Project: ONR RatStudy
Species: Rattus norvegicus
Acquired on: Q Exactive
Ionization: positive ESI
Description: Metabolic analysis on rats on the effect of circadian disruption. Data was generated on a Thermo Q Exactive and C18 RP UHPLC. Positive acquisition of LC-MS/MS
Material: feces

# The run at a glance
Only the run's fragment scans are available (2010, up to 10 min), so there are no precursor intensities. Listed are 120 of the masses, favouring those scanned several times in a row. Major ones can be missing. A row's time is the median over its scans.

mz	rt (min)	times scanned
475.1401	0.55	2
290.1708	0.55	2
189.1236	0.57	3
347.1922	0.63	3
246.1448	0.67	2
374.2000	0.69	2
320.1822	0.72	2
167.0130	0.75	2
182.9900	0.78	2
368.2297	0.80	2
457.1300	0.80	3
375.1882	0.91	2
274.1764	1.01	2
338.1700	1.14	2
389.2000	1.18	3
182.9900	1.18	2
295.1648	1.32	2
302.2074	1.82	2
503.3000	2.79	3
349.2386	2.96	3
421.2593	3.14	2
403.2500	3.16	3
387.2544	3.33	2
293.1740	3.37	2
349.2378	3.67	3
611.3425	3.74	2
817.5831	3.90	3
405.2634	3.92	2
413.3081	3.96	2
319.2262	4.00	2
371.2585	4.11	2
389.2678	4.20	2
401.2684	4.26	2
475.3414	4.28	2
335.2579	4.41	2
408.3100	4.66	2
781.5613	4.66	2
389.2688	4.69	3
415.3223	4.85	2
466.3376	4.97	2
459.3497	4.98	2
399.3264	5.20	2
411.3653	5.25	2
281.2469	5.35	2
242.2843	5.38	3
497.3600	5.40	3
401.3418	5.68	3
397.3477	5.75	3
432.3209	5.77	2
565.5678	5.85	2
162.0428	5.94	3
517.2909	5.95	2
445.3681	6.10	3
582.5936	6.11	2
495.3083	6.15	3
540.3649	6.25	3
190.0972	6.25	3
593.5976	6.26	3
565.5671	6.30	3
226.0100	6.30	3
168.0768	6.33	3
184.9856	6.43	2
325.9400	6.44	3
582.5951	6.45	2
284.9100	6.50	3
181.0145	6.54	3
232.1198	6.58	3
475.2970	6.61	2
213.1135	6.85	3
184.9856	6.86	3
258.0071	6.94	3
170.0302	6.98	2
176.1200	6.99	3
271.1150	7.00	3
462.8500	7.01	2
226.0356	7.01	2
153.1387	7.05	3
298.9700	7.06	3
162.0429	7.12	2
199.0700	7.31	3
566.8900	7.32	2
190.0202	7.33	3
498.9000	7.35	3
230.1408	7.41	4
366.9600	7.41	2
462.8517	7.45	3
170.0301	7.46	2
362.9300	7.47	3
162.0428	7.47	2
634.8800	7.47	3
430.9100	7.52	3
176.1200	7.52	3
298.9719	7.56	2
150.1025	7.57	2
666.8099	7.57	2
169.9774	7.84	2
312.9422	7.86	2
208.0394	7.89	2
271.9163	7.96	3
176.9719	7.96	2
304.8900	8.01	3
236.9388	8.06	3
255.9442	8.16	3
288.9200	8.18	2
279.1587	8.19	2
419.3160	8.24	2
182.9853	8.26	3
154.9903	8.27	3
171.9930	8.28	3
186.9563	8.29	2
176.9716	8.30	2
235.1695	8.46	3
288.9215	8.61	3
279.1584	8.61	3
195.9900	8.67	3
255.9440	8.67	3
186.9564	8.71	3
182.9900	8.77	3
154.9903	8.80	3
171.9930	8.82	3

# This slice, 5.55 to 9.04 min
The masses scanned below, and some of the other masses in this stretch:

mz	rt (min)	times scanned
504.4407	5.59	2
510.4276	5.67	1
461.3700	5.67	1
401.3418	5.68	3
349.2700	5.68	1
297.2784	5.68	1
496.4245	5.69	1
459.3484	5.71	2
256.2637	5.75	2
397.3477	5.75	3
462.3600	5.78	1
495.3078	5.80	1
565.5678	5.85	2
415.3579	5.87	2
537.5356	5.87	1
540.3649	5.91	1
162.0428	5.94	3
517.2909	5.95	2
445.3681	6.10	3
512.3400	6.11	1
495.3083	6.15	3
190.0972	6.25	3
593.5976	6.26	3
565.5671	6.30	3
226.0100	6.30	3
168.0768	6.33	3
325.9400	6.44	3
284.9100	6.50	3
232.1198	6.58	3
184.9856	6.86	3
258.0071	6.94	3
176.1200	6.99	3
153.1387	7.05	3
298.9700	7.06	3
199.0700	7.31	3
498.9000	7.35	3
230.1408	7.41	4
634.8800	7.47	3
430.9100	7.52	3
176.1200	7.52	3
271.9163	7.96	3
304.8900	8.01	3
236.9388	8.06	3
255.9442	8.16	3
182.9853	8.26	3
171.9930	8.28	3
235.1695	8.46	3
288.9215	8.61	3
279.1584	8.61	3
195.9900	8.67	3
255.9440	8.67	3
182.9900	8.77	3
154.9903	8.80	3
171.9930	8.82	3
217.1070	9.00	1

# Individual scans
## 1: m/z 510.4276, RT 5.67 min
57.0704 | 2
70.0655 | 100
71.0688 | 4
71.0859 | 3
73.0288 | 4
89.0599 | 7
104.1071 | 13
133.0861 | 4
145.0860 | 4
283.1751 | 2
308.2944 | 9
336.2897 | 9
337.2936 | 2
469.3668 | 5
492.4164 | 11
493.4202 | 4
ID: C29H56N3O4+; most likely C29H55N3O4 as [M+H]+. No structure assigned.
Peak formulas, by exact mass: 492.4164 C29H54N3O3+; 336.2897 C21H38NO2+; 308.2944 C20H38NO+; 145.0860 C7H13O3+; 104.1071 C5H14NO+; 73.0288 C3H5O2+; 70.0655 C4H8N+

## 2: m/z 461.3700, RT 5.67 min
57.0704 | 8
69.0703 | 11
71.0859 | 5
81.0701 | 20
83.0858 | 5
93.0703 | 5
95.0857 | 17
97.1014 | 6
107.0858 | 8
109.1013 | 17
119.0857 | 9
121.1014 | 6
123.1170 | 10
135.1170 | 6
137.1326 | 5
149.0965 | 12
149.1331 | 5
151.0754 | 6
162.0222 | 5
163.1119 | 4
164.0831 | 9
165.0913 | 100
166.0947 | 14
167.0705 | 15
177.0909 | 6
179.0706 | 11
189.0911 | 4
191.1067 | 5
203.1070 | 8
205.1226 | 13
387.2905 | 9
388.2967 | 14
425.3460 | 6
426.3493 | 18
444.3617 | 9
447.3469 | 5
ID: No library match. No formula scored well. By mass alone: 135.1170 C10H15+, 123.1170 C9H15+, 121.1014 C9H13+, 119.0857 C9H11+, 109.1013 C8H13+, 107.0858 C8H11+, 97.1014 C7H13+, 95.0857 C7H11+, 83.0858 C6H11+, 81.0701 C6H9+, 69.0703 C5H9+, 57.0704 C4H9+.

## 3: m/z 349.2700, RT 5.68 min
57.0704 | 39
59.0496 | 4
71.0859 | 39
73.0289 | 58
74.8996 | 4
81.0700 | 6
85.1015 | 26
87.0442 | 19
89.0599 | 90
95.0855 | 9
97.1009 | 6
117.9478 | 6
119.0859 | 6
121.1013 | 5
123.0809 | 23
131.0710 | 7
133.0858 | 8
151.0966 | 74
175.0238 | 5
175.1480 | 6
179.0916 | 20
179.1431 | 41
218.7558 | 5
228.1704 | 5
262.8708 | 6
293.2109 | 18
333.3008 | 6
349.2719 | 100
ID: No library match. Formula candidates: C17H37N2O5+ 0.11. By mass alone: 131.0710 C6H11O3+, 121.1013 C9H13+, 119.0859 C9H11+, 97.1009 C7H13+, 95.0855 C7H11+, 89.0599 C4H9O2+, 87.0442 C4H7O2+, 85.1015 C6H13+, 81.0700 C6H9+, 73.0289 C3H5O2+, 71.0859 C5H11+, 57.0704 C4H9+. Commonly read as 89.0599 (polyethylene glycol unit), though other structures fit.

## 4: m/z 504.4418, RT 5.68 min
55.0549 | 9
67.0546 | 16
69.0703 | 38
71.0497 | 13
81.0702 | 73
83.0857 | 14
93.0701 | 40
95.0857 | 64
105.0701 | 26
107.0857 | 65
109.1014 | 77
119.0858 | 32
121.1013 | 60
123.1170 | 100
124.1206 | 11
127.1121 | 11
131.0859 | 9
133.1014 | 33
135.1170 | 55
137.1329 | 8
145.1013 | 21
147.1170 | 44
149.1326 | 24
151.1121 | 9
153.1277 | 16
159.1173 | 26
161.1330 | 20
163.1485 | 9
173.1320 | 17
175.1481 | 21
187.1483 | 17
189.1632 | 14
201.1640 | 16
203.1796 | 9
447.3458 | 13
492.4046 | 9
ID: C32H58NO3+; most likely C32H54O3 as [M+NH4]+. No structure assigned.
Peak formulas, by exact mass: 203.1796 C15H23+; 201.1640 C15H21+; 189.1632 C14H21+; 187.1483 C14H19+; 175.1481 C13H19+; 173.1320 C13H17+; 163.1485 C12H19+; 161.1330 C12H17+; 159.1173 C12H15+; 153.1277 C10H17O+; 151.1121 C10H15O+; 149.1326 C11H17+; 147.1170 C11H15+; 145.1013 C11H13+; 137.1329 C10H17+; 135.1170 C10H15+; 133.1014 C10H13+; 131.0859 C10H11+; 127.1121 C8H15O+; 123.1170 C9H15+; 121.1013 C9H13+; 119.0858 C9H11+; 109.1014 C8H13+; 107.0857 C8H11+; 105.0701 C8H9+; 95.0857 C7H11+; 93.0701 C7H9+; 83.0857 C6H11+; 81.0702 C6H9+; 71.0497 C4H7O+; 69.0703 C5H9+; 67.0546 C5H7+; 55.0549 C4H7+

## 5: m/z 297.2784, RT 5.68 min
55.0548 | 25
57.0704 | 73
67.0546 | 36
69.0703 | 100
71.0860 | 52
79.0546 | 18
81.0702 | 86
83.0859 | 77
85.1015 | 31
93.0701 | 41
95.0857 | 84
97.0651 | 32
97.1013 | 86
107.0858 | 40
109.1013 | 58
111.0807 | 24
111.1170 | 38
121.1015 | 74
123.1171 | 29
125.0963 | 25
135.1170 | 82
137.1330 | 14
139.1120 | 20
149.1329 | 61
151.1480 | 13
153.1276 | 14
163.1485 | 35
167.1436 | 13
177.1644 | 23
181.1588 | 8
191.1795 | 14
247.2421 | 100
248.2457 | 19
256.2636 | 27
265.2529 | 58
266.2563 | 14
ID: Tentatively the lipid FA 18:1 methyl ester (C19H36O2, [M+H]+).
Peak formulas, by exact mass: 265.2529 C18H33O+; 247.2421 C18H31+; 181.1588 C12H21O+; 167.1436 C11H19O+; 163.1485 C12H19+; 153.1276 C10H17O+; 151.1480 C11H19+; 149.1329 C11H17+; 139.1120 C9H15O+; 137.1330 C10H17+; 135.1170 C10H15+; 125.0963 C8H13O+; 123.1171 C9H15+; 121.1015 C9H13+; 111.1170 C8H15+; 111.0807 C7H11O+; 109.1013 C8H13+; 107.0858 C8H11+; 97.1013 C7H13+; 97.0651 C6H9O+; 95.0857 C7H11+; 93.0701 C7H9+; 85.1015 C6H13+; 83.0859 C6H11+; 81.0702 C6H9+; 79.0546 C6H7+; 71.0860 C5H11+; 69.0703 C5H9+; 67.0546 C5H7+; 57.0704 C4H9+; 55.0548 C4H7+

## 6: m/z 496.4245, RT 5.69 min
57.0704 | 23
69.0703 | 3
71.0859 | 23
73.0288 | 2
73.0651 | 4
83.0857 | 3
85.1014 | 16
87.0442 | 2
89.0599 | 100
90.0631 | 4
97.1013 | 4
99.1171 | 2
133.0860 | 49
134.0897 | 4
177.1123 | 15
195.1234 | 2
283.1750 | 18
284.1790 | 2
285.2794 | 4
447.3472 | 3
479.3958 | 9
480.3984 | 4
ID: Tentatively 3,6,9,12,15,18-Hexaoxadotriacontan-1-ol, CCCCCCCCCCCCCCOCCOCCOCCOCCOCCOCCO or a related isomer (C26H54O7, [M+NH4]+). Class: Organooxygen compounds.
Peak formulas, by exact mass: 479.3958 C26H55O7+; 283.1750 C12H27O7+; 97.1013 C7H13+; 85.1014 C6H13+; 73.0651 C4H9O+; 71.0859 C5H11+; 57.0704 C4H9+

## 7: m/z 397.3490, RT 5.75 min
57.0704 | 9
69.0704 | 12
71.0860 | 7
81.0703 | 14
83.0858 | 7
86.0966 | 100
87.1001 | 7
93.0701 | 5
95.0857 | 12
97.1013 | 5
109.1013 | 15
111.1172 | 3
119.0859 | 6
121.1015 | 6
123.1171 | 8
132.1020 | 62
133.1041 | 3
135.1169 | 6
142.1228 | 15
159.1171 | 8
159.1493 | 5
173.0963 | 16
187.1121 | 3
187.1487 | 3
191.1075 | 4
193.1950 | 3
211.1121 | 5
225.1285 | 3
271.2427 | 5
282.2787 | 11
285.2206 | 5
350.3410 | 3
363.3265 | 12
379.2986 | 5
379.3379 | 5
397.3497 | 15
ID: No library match. No formula scored well. By mass alone: 159.1171 C12H15+, 135.1169 C10H15+, 123.1171 C9H15+, 121.1015 C9H13+, 119.0859 C9H11+, 109.1013 C8H13+, 97.1013 C7H13+, 95.0857 C7H11+, 93.0701 C7H9+, 86.0966 C5H12N+, 83.0858 C6H11+, 81.0703 C6H9+, 71.0860 C5H11+, 69.0704 C5H9+, 57.0704 C4H9+. Commonly read as 86.0966 (leucine or isoleucine immonium), though other structures fit.

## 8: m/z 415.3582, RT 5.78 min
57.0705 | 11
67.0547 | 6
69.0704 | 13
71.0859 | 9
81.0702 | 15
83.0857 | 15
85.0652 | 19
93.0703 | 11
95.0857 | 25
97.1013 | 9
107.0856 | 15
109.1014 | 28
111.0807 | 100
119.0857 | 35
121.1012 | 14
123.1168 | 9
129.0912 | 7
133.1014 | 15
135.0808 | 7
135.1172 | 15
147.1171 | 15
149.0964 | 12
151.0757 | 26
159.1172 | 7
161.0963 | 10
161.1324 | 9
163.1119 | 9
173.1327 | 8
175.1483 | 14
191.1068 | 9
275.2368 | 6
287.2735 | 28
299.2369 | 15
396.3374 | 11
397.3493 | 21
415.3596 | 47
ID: Ion formula probably C28H47O2+. This scan alone may not settle the call.
Peak formulas, by exact mass: 415.3596 C28H47O2+ (precursor); 397.3493 C28H45O+; 396.3374 C28H44O+•; 299.2369 C21H31O+; 287.2735 C21H35+; 275.2368 C19H31O+; 191.1068 C12H15O2+; 175.1483 C13H19+; 173.1327 C13H17+; 163.1119 C11H15O+; 161.1324 C12H17+; 161.0963 C11H13O+; 159.1172 C12H15+; 151.0757 C9H11O2+; 149.0964 C10H13O+; 147.1171 C11H15+; 135.1172 C10H15+; 135.0808 C9H11O+; 133.1014 C10H13+; 129.0912 C7H13O2+; 123.1168 C9H15+; 121.1012 C9H13+; 119.0857 C9H11+; 111.0807 C7H11O+; 109.1014 C8H13+; 107.0856 C8H11+; 97.1013 C7H13+; 95.0857 C7H11+; 93.0703 C7H9+; 85.0652 C5H9O+; 83.0857 C6H11+; 81.0702 C6H9+; 71.0859 C5H11+; 69.0704 C5H9+; 67.0547 C5H7+; 57.0705 C4H9+

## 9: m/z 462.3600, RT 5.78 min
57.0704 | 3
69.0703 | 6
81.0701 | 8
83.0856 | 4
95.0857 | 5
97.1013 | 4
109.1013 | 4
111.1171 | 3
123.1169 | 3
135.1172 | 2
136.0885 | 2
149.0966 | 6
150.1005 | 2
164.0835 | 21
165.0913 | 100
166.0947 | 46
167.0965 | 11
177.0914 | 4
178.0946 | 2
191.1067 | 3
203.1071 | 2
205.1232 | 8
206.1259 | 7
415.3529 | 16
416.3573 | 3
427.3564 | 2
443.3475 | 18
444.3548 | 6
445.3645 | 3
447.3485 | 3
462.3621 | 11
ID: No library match. No formula scored well. By mass alone: 95.0857 C7H11+, 81.0701 C6H9+, 69.0703 C5H9+.

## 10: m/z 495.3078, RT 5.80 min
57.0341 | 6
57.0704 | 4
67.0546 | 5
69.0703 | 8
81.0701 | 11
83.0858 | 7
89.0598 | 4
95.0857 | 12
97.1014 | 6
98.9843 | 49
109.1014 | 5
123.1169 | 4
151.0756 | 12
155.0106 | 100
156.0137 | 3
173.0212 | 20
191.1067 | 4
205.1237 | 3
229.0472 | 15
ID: C24H48O8P+; most likely C24H47O8P as [M+H]+. No structure assigned. Class: Glycerophospholipids.
Peak formulas, by exact mass: 229.0472 C6H14O7P+; 173.0212 C3H10O6P+; 155.0106 C3H8O5P+; 151.0756 C9H11O2+; 109.1014 C8H13+; 98.9843 H4O4P+; 97.1014 C7H13+; 95.0857 C7H11+; 89.0598 C4H9O2+; 83.0858 C6H11+; 81.0701 C6H9+; 69.0703 C5H9+; 67.0546 C5H7+; 57.0704 C4H9+; 57.0341 C3H5O+

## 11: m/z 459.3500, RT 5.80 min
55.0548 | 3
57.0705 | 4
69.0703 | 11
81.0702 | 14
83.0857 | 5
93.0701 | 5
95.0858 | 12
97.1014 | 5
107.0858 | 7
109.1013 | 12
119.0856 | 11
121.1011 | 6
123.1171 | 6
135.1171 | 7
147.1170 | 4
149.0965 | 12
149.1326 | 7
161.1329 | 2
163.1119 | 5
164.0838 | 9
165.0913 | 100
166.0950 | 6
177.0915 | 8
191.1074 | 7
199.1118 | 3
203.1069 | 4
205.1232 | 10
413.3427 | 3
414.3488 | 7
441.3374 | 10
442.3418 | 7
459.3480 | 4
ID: Ion formula C29H47O4+; adduct and structure open. This scan alone may not settle the call.
Candidates for C29H46O4 [M+H]+, with the chance of each: 8% CC(=CCCC(C)CCCC(C)CCCC1(C)CCc2c(C)c(O)c(C)c(C)c2O1)C(=O)O (in silico); 5% Cc1c(C)c2c(c(C=O)c1O)CCC(C)(C(=O)CCC(C)CCCC(C)CCCC(C)C)O2; 87% not listed
Peak formulas, by exact mass: 459.3480 C29H47O4+ (precursor); 441.3374 C29H45O3+; 205.1232 C13H17O2+; 191.1074 C12H15O2+; 177.0915 C11H13O2+; 165.0913 C10H13O2+; 163.1119 C11H15O+; 149.1326 C11H17+; 149.0965 C10H13O+; 135.1171 C10H15+; 123.1171 C9H15+; 121.1011 C9H13+; 119.0856 C9H11+; 109.1013 C8H13+; 107.0858 C8H11+; 97.1014 C7H13+; 95.0858 C7H11+; 93.0701 C7H9+; 83.0857 C6H11+; 81.0702 C6H9+; 69.0703 C5H9+

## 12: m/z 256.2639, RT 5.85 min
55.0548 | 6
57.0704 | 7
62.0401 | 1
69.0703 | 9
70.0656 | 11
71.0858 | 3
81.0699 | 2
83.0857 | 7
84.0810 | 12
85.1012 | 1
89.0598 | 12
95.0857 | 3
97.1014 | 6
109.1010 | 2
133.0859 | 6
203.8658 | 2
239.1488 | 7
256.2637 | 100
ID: C16H34NO+; most likely C16H33NO as [M+H]+. No structure assigned.
Peak formulas, by exact mass: 256.2637 C16H34NO+ (precursor); 109.1010 C8H13+; 97.1014 C7H13+; 95.0857 C7H11+; 85.1012 C6H13+; 84.0810 C5H10N+; 83.0857 C6H11+; 81.0699 C6H9+; 71.0858 C5H11+; 70.0656 C4H8N+; 69.0703 C5H9+; 57.0704 C4H9+; 55.0548 C4H7+

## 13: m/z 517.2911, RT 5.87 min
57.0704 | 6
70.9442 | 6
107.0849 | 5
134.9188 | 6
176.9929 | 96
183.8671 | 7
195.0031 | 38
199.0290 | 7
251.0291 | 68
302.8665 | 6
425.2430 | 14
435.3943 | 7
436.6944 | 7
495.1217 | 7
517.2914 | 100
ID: C24H47NaO8P+; most likely C24H47O8P as [M+Na]+. No structure assigned. Class: Glycerophospholipids.
Peak formulas, by exact mass: 517.2914 C24H47NaO8P+ (precursor); 251.0291 C6H13NaO7P+; 195.0031 C3H9NaO6P+; 176.9929 C3H7NaO5P+; 107.0849 C8H11+; 57.0704 C4H9+

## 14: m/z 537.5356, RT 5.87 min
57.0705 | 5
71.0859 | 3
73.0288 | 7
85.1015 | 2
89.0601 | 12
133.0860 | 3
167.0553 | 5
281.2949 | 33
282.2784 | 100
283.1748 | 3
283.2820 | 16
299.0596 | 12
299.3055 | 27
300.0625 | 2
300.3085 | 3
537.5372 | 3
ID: Tentatively N-[2-(hexadecanoylamino)ethyl]hexadecanamide, CCCCCCCCCCCCCCCC(=O)NCCNC(=O)CCCCCCCCCCCCCCC or a related isomer (C34H68N2O2, [M+H]+). Class: Fatty Acyls.
Peak formulas, by exact mass: 537.5372 C34H69N2O2+ (precursor); 299.3055 C18H39N2O+; 282.2784 C18H36NO+; 281.2949 C18H37N2+; 73.0288 C3H5O2+; 57.0705 C4H9+

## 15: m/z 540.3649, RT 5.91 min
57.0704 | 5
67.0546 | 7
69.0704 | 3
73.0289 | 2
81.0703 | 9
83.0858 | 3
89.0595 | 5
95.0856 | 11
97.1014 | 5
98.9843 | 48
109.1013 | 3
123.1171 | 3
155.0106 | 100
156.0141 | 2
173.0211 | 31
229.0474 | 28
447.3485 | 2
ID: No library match. Formula candidates: C26H55NO8P+ 0.32. By mass alone: 97.1014 C7H13+, 95.0856 C7H11+, 89.0595 C4H9O2+, 81.0703 C6H9+, 67.0546 C5H7+, 57.0704 C4H9+.

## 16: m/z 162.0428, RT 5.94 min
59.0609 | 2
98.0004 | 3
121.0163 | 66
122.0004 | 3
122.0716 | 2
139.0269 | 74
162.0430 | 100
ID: Probably not a sample metabolite as such: calcium adduct ion, CaC2H10N4O2+.

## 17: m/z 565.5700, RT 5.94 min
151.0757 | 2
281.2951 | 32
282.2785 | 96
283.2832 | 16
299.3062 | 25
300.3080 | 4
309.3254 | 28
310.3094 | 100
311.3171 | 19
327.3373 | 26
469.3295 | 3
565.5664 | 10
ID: Likely N-[2-(hexadecanoylamino)ethyl]octadecanamide, CCCCCCCCCCCCCCCCCC(=O)NCCNC(=O)CCCCCCCCCCCCCCC or a close isomer (C36H72N2O2, [M+H]+). Class: Fatty Acyls.
Peak formulas, by exact mass: 565.5664 C36H73N2O2+ (precursor); 327.3373 C20H43N2O+; 310.3094 C20H40NO+; 309.3254 C20H41N2+; 299.3062 C18H39N2O+; 282.2785 C18H36NO+; 281.2951 C18H37N2+

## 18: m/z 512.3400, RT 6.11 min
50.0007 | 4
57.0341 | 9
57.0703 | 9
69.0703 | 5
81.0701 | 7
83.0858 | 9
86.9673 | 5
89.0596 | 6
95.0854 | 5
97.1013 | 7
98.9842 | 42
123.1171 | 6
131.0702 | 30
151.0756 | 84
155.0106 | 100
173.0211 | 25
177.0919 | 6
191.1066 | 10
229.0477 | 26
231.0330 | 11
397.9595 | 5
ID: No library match. No formula scored well. By mass alone: 123.1171 C9H15+, 97.1013 C7H13+, 89.0596 C4H9O2+, 83.0858 C6H11+, 81.0701 C6H9+, 57.0703 C4H9+, 57.0341 C3H5O+.

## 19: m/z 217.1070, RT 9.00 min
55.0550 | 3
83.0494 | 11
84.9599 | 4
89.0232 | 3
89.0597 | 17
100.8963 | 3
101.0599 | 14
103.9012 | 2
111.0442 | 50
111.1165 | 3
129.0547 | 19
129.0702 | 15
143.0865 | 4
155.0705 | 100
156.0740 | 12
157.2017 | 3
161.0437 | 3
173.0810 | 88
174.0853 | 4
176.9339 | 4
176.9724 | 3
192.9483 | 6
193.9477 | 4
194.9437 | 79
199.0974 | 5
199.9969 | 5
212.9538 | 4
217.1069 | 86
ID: Tentatively Lactone G (AA-DEG), O=C1CCCCC(=O)OCCOCCO1 or a related isomer (C10H16O5, [M+H]+).
Candidates for C10H16O5 [M+H]+, with the chance of each: 45% Lactone G (AA-DEG), O=C1CCCCC(=O)OCCOCCO1; 55% not listed
Peak formulas, by exact mass: 217.1069 C10H17O5+ (precursor); 199.0974 C10H15O4+; 173.0810 C8H13O4+; 155.0705 C8H11O3+; 129.0547 C6H9O3+; 111.0442 C6H7O2+; 101.0599 C5H9O2+; 89.0597 C4H9O2+; 83.0494 C5H7O+

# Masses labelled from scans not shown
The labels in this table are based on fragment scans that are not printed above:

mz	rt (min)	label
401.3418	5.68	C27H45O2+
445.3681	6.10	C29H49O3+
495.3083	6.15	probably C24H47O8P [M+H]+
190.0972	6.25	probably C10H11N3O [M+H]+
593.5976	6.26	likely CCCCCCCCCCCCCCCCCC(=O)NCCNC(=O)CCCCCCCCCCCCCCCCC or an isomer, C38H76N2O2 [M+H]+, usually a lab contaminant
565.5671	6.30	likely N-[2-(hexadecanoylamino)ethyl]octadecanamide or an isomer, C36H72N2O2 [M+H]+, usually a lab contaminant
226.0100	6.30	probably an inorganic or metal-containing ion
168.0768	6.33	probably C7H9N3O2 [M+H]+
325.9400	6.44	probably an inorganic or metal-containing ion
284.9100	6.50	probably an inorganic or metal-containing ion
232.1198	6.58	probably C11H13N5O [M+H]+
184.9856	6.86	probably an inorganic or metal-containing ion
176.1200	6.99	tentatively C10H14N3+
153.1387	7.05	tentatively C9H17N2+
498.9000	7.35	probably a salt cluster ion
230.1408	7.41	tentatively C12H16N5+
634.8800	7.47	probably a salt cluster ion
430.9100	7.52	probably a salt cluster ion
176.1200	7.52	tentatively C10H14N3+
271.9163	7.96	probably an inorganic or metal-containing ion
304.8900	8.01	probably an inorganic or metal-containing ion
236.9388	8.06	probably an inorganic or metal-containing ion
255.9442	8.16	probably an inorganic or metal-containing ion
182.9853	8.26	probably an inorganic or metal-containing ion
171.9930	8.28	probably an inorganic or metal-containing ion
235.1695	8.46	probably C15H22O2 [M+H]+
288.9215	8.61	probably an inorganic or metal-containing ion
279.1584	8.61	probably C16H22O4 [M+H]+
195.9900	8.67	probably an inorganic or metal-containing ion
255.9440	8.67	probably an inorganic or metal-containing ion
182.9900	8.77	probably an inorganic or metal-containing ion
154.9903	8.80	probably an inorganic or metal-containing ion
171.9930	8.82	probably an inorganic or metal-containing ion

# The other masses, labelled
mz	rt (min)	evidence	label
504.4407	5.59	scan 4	probably C32H54O3 [M+NH4]+
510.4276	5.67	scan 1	probably C29H55N3O4 [M+H]+
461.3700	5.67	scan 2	unassigned
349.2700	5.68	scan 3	unassigned
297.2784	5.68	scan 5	tentatively FA 18:1 methyl ester, C19H36O2 [M+H]+
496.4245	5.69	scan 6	tentatively 3,6,9,12,15,18-Hexaoxadotriacontan-1-ol or an isomer, C26H54O7 [M+NH4]+, usually a lab contaminant
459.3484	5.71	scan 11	probably C29H47O4+
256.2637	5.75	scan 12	probably C16H33NO [M+H]+
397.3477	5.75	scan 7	unassigned
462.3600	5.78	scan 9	unassigned
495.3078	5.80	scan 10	probably C24H47O8P [M+H]+
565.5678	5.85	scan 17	likely N-[2-(hexadecanoylamino)ethyl]octadecanamide or an isomer, C36H72N2O2 [M+H]+, usually a lab contaminant
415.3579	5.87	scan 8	tentatively C28H47O2+
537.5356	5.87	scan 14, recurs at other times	tentatively N-[2-(hexadecanoylamino)ethyl]hexadecanamide or an isomer, C34H68N2O2 [M+H]+, usually a lab contaminant (perhaps background, or a peak's tail)
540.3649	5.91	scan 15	unassigned
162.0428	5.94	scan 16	probably a calcium adduct ion
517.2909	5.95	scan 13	probably C24H47O8P [M+Na]+
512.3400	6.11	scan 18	unassigned
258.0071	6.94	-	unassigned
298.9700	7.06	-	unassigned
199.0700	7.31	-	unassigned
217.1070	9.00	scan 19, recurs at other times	tentatively Lactone G (AA-DEG) or an isomer, C10H16O5 [M+H]+, usually a lab contaminant (perhaps background, or a peak's tail)